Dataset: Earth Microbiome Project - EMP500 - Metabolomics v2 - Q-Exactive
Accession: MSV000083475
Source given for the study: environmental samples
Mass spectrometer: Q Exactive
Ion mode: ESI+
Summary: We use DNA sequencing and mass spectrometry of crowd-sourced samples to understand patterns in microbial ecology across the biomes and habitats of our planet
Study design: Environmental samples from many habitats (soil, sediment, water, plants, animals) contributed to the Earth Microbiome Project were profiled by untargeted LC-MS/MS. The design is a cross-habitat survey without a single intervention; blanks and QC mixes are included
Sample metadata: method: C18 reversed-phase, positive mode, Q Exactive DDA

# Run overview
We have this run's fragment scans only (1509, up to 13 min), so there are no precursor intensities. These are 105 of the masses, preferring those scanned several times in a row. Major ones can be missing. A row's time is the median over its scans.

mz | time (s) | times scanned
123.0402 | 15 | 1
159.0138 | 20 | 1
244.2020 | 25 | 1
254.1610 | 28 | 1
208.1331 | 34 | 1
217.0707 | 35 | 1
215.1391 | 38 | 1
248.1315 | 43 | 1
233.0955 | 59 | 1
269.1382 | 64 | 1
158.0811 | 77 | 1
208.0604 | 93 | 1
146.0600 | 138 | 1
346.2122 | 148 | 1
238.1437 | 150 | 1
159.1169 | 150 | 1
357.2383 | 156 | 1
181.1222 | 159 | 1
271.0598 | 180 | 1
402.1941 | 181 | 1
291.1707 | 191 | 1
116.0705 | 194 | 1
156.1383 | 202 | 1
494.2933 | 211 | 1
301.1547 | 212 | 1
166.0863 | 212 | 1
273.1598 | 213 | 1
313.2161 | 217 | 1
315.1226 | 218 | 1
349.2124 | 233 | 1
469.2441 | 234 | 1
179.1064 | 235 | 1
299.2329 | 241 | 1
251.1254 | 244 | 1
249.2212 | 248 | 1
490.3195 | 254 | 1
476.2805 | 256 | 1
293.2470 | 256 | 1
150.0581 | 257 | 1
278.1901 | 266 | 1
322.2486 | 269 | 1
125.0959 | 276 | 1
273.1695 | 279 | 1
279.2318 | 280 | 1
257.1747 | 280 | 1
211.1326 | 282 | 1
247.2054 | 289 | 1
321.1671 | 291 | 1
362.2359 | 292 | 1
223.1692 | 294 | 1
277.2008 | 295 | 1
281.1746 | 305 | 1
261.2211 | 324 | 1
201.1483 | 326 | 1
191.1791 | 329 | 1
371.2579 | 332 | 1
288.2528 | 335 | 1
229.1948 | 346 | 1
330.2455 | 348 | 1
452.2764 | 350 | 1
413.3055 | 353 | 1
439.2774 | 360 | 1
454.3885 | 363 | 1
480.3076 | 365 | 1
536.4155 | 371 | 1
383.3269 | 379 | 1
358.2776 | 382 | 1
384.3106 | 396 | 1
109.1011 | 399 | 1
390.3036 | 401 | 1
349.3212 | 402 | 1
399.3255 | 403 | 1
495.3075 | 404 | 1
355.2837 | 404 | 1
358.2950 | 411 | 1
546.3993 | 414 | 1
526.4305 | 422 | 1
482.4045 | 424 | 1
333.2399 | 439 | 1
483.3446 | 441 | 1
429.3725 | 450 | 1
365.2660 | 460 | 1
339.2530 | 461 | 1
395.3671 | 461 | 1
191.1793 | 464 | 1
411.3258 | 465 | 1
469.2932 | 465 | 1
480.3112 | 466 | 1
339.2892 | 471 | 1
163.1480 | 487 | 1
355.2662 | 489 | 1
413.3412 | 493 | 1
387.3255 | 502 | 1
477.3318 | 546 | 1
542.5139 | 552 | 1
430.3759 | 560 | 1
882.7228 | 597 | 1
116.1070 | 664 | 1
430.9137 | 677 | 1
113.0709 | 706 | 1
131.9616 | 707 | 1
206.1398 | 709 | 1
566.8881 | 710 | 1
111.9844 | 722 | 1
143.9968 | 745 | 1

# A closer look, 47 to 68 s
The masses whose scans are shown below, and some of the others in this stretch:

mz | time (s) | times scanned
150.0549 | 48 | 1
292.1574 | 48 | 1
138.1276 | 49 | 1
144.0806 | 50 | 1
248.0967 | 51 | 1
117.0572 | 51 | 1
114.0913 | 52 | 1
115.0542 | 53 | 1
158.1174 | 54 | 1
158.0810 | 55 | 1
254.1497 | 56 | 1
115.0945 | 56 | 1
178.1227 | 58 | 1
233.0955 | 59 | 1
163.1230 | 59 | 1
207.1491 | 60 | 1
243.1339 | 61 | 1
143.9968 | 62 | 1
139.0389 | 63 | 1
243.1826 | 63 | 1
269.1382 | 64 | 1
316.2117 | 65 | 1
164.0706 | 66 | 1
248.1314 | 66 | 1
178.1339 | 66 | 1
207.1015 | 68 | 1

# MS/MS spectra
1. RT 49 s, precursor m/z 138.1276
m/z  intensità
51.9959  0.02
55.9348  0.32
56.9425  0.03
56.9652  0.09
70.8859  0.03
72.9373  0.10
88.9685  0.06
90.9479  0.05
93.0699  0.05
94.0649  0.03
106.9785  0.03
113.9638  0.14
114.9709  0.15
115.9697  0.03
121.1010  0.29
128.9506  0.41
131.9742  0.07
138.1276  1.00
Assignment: The ion is C9H16N+. This scan alone may not settle the call.

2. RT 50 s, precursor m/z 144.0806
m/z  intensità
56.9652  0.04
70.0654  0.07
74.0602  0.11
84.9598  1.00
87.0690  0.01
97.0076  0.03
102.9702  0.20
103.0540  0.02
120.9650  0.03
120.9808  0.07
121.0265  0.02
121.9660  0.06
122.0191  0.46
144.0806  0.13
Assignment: Ion formula probably C10H10N+. This scan alone may not settle the call. Much of the strong signal is not assigned to this ion.

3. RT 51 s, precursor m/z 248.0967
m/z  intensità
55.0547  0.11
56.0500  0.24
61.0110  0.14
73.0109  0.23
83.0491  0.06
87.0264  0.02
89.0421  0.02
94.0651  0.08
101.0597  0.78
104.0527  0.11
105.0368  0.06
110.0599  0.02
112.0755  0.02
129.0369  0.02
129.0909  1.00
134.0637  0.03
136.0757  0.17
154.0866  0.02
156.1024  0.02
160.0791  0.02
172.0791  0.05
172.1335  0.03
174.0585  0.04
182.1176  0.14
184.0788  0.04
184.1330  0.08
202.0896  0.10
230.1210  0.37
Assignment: Small ions: 129.0909 C7H13O2+, 101.0597 C5H9O2+, 94.0651 C6H8N+, 83.0491 C5H7O+.

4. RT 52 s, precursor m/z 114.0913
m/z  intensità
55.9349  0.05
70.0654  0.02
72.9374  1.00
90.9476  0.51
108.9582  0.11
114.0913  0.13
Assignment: Ion formula probably C6H12NO+. Much of the strong signal is not assigned to this ion.

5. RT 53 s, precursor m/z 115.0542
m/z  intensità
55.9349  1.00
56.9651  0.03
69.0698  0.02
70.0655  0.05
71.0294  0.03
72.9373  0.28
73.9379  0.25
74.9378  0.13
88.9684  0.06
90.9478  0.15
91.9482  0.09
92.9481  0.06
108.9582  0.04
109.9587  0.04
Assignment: Reads as inorganic or metal-containing ion. (p = 0.80)

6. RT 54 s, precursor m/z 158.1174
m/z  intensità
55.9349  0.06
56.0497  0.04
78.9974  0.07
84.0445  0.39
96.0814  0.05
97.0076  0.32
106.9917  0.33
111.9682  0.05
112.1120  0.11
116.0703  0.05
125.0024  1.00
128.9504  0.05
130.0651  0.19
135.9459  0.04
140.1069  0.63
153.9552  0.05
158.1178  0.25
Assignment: Ion C8H16NO2+, likely [M+H]+ of C8H15NO2; structure open. Much of the strong signal is not assigned to this ion.

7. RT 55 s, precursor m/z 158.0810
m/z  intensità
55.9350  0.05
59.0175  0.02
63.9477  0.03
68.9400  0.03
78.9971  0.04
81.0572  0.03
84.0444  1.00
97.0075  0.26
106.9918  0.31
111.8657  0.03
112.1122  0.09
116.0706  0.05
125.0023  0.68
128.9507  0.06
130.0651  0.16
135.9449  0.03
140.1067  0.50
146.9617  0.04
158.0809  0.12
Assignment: The ion is C7H12NO3+. This scan alone may not settle the call. Much of the strong signal is not assigned to this ion.

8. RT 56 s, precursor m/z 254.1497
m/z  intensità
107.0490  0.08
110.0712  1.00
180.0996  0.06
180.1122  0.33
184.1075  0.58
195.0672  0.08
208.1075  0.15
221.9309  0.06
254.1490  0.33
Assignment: [M+H]+ of C12H19N3O3; best candidate, uncertain: ethyl (2S)-2-(butanoylamino)-3-(1H-imidazol-5-yl)propanoate, CCCC(=O)NC(Cc1cnc[nH]1)C(=O)OCC. (p = 0.59). Likely class: Carboxylic acids and derivatives.
Peak assignments:
- 254.1490: precursor
- 208.1075: C10H14N3O2+ loss of C2H6O
- 184.1075: C8H14N3O2+ loss of C4H6O
- 180.1122: C9H14N3O+ loss of C3H6O2
- 110.0712: C5H8N3+
- 107.0490: C7H7O+
Candidates for C12H19N3O3 [M+H]+, with the chance of each:
- ethyl (2S)-2-(butanoylamino)-3-(1H-imidazol-5-yl)propanoate, CCCC(=O)NC(Cc1cnc[nH]1)C(=O)OCC (59%)
- His-C6:0, CCCCCC(=O)NC(Cc1ncc[nH]1)C(=O)O (5%)
- none of these (36%)

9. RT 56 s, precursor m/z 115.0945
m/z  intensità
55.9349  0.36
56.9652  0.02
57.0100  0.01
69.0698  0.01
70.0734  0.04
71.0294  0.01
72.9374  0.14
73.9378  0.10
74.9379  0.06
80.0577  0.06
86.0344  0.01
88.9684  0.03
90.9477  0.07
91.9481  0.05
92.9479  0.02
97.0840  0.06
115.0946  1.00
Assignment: Ion formula probably C6H12NO+. What was isolated is the M+1 isotope of that ion.

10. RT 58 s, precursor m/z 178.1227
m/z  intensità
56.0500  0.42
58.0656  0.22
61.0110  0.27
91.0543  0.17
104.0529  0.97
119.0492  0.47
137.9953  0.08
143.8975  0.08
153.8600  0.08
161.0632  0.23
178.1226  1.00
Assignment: Ion formula probably C11H16NO+.

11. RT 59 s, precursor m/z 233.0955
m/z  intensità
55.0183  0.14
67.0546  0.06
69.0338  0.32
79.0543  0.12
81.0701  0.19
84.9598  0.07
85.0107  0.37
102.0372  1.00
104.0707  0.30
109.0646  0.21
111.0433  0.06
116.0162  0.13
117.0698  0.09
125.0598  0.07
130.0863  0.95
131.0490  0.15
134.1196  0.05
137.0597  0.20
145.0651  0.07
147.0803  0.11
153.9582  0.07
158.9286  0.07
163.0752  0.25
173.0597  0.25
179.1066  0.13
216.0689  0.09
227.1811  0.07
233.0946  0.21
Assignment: Ion formula probably C9H17N2O3S+. (p = 0.55).
Peak assignments:
- 233.0946: precursor
- 216.0689: C9H14NO3S+ loss of NH3
- 137.0597: C8H9O2+
- 131.0490: C9H7O+
- 130.0863: C6H12NO2+
- 125.0598: C7H9O2+
- 117.0698: C9H9+
- 116.0162: C4H6NOS+
- 111.0433: C6H7O2+
- 109.0646: C7H9O+
- 104.0707: C4H10NO2+
- 102.0372: C4H8NS+
- 85.0107: C4H5S+
- 81.0701: C6H9+
- 79.0543: C6H7+
- 69.0338: C4H5O+
- 67.0546: C5H7+
- 55.0183: C3H3O+
Candidates for C9H16N2O3S [M+H]+, with the chance of each:
- COC(=O)CCNC(=O)C1CSC(C)N1 (32%)
- none of these (68%)

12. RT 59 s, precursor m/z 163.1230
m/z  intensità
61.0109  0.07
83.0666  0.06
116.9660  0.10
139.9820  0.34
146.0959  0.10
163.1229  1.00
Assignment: Ion formula probably C10H15N2+.

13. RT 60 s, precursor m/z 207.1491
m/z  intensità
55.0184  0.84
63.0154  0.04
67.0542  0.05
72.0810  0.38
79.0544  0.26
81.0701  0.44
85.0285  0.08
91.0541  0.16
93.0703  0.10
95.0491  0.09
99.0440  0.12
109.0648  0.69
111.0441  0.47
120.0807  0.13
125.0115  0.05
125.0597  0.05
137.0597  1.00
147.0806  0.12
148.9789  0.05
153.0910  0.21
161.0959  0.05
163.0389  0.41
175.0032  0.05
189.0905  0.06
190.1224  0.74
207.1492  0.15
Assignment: Ion C12H19N2O+, likely [M+H]+ of C12H18N2O; structure open. (p = 0.99). Likely class: Benzene and substituted derivatives.
Peak assignments:
- 207.1492: precursor
- 190.1224: C12H16NO+ loss of NH3
- 161.0959: C11H13O+ loss of CH6N2
- 147.0806: C10H11O+ loss of C2H8N2
- 120.0807: C8H10N+ loss of C4H9NO
- 109.0648: C7H9O+ loss of C5H10N2
- 95.0491: C6H7O+
- 93.0703: C7H9+
- 91.0541: C7H7+
- 81.0701: C6H9+
- 79.0544: C6H7+
- 72.0810: C4H10N+
- 67.0542: C5H7+
- 55.0184: C3H3O+
Candidates for C12H18N2O [M+H]+, with the chance of each:
- N-(4-aminobutyl)-2-phenylacetamide, NCCCCNC(=O)Cc1ccccc1 (in silico) (20%)
- N-(4-aminobutyl)-4-methylbenzamide, Cc1ccc(C(=O)NCCCCN)cc1 (in silico) (3%)
- none of these (77%)

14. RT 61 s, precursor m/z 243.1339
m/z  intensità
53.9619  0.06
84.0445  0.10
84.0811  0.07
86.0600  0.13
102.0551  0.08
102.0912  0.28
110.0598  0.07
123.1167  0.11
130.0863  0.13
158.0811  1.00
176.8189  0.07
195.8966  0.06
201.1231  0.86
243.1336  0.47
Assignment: Ion C11H19N2O4+, likely [M+H]+ of C11H18N2O4; structure open. (p = 0.85).
Peak assignments:
- 243.1336: precursor
- 201.1231: C9H17N2O3+ loss of C2H2O
- 158.0811: C7H12NO3+ loss of C4H7NO
- 130.0863: C6H12NO2+
- 123.1167: C9H15+
- 110.0598: C6H8NO+
- 102.0912: C5H12NO+
- 102.0551: C4H8NO2+
- 86.0600: C4H8NO+
- 84.0811: C5H10N+
- 84.0445: C4H6NO+
Candidates for C11H18N2O4 [M+H]+, with the chance of each:
- UNII-73HDP58ZFK, CC(=O)N(O)CCCCCN1C(=O)CCC1=O (10%)
- none of these (90%)

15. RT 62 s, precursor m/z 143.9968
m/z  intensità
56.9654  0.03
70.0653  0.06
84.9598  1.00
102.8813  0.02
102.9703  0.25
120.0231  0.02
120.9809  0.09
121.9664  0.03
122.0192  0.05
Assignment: Reads as inorganic or metal-containing ion. (p = 0.80)

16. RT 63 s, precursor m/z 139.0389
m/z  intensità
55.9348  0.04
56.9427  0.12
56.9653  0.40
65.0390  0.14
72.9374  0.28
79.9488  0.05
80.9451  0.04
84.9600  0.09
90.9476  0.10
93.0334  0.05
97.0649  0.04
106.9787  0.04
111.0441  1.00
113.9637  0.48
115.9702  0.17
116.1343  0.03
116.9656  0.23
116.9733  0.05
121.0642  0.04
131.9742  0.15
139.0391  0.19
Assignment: Ion C7H7O3+, likely [M+H]+ of C7H6O3; structure open. Much of the strong signal is not assigned to this ion.

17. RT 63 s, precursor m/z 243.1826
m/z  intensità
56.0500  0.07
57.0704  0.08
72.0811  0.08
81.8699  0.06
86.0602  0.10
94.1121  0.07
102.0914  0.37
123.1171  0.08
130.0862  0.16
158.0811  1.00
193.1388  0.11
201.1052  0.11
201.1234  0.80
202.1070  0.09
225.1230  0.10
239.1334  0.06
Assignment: Small ions: 130.0862 C6H12NO2+, 123.1171 C9H15+, 102.0914 C5H12NO+, 86.0602 C4H8NO+, 72.0811 C4H10N+.

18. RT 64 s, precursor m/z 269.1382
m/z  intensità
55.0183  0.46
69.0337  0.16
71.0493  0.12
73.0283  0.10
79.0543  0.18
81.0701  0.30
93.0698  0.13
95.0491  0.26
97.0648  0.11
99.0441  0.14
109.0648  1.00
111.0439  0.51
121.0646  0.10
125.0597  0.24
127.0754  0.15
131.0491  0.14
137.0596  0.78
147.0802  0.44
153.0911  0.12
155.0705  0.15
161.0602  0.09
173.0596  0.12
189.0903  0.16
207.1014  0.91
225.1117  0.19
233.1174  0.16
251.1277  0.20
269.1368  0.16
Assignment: The ion is C14H21O5+. (p = 0.97).
Peak assignments:
- 269.1368: precursor
- 251.1277: C14H19O4+ loss of H2O
- 233.1174: C14H17O3+ loss of 2 H2O
- 225.1117: C12H17O4+ loss of C2H4O
- 207.1014: C12H15O3+ loss of C2H6O2
- 189.0903: C12H13O2+
- 173.0596: C11H9O2+
- 155.0705: C8H11O3+
- 153.0911: C9H13O2+
- 147.0802: C10H11O+
- 137.0596: C8H9O2+
- 131.0491: C9H7O+
- 127.0754: C7H11O2+
- 125.0597: C7H9O2+
- 121.0646: C8H9O+
- 111.0439: C6H7O2+
- 109.0648: C7H9O+
- 99.0441: C5H7O2+
- 97.0648: C6H9O+
- 95.0491: C6H7O+
- 93.0698: C7H9+
- 81.0701: C6H9+
- 79.0543: C6H7+
- 73.0283: C3H5O2+
- 71.0493: C4H7O+
- 69.0337: C4H5O+
- 55.0183: C3H3O+

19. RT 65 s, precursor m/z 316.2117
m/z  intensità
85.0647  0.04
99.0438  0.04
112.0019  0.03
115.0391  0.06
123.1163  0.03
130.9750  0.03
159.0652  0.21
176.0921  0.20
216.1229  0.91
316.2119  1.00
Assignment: [M+H]+ of C16H29NO5; best candidate, uncertain: COC(=O)CCC(=O)OCCN1C(C)(C)CC(O)CC1(C)C. (p = 0.65).
Peak assignments:
- 316.2119: precursor
- 216.1229: C10H18NO4+
- 176.0921: C7H14NO4+
- 159.0652: C7H11O4+
- 115.0391: C5H7O3+
- 99.0438: C5H7O2+
- 85.0647: C5H9O+
Candidates for C16H29NO5 [M+H]+, with the chance of each:
- COC(=O)CCC(=O)OCCN1C(C)(C)CC(O)CC1(C)C (65%)
- C=C(CC(=O)OC)OOCCN1C(C)(C)CC(O)CC1(C)C (6%)
- COC(=O)CCC(=O)OCCN1C(C)(C)CCC(O)C1(C)C (3%)
- none of these (26%)

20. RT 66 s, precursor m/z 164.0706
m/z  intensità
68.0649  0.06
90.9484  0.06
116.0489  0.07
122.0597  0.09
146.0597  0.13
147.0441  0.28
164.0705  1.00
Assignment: Ion C9H10NO2+, likely [M+H]+ of C9H9NO2; structure open. (p = 0.94).
Peak assignments:
- 164.0705: precursor
- 147.0441: C9H7O2+ loss of NH3
- 146.0597: C9H8NO+ loss of H2O
- 122.0597: C7H8NO+ loss of C2H2O
- 116.0489: C8H6N+ loss of CH4O2
Candidates for C9H9NO2 [M+H]+, with the chance of each:
- 6-hydroxy-8,8a-dihydro-1H-quinolin-2-one, O=C1C=CC2=CC(O)=CCC2N1 (12%)
- furo[2,3-d]oxepin-2-ylmethanamine, NCc1cc2c(o1)C=COC=C2 (8%)
- 9,9a-dihydro-1H-quinolizine-2,6-dione, O=C1C=CN2C(=O)C=CCC2C1 (8%)
- 3-(1-aminoethenyl)benzoic acid, C=C(N)c1cccc(C(=O)O)c1 (4%)
- none of these (68%)

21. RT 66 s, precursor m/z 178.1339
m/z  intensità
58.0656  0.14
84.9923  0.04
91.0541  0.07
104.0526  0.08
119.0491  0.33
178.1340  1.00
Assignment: Ion formula probably C10H16N3+.

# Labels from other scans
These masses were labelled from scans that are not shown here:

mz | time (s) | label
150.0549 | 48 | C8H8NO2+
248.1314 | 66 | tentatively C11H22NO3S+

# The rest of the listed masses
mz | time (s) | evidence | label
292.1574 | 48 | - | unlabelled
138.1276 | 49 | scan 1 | probably C9H16N+
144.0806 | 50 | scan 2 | tentatively C10H10N+ (the spectrum may be mixed)
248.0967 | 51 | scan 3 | unlabelled
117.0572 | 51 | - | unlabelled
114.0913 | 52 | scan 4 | tentatively C6H12NO+ (the spectrum may be mixed)
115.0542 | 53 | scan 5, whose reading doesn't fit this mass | unlabelled
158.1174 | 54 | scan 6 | probably C8H15NO2 [M+H]+ (the spectrum may be mixed)
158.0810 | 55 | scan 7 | probably C7H12NO3+ (the spectrum may be mixed)
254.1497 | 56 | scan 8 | tentatively ethyl (2S)-2-(butanoylamino)-3-(1H-imidazol-5-yl)propanoate, C12H19N3O3 [M+H]+
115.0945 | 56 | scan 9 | perhaps an isotope peak of C6H12NO+
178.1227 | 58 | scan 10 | tentatively C11H16NO+
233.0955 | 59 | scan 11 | tentatively C9H17N2O3S+
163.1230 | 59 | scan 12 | tentatively C10H15N2+
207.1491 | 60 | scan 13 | probably C12H18N2O [M+H]+
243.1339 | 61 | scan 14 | probably C11H18N2O4 [M+H]+
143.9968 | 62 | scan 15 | probably an inorganic or metal-containing ion
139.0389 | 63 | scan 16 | probably C7H6O3 [M+H]+ (the spectrum may be mixed)
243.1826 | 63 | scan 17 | unlabelled
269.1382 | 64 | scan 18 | C14H21O5+
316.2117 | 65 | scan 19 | tentatively COC(=O)CCC(=O)OCCN1C(C)(C)CC(O)CC1(C)C, C16H29NO5 [M+H]+, usually a lab contaminant
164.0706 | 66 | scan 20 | probably C9H9NO2 [M+H]+
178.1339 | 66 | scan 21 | tentatively C10H16N3+
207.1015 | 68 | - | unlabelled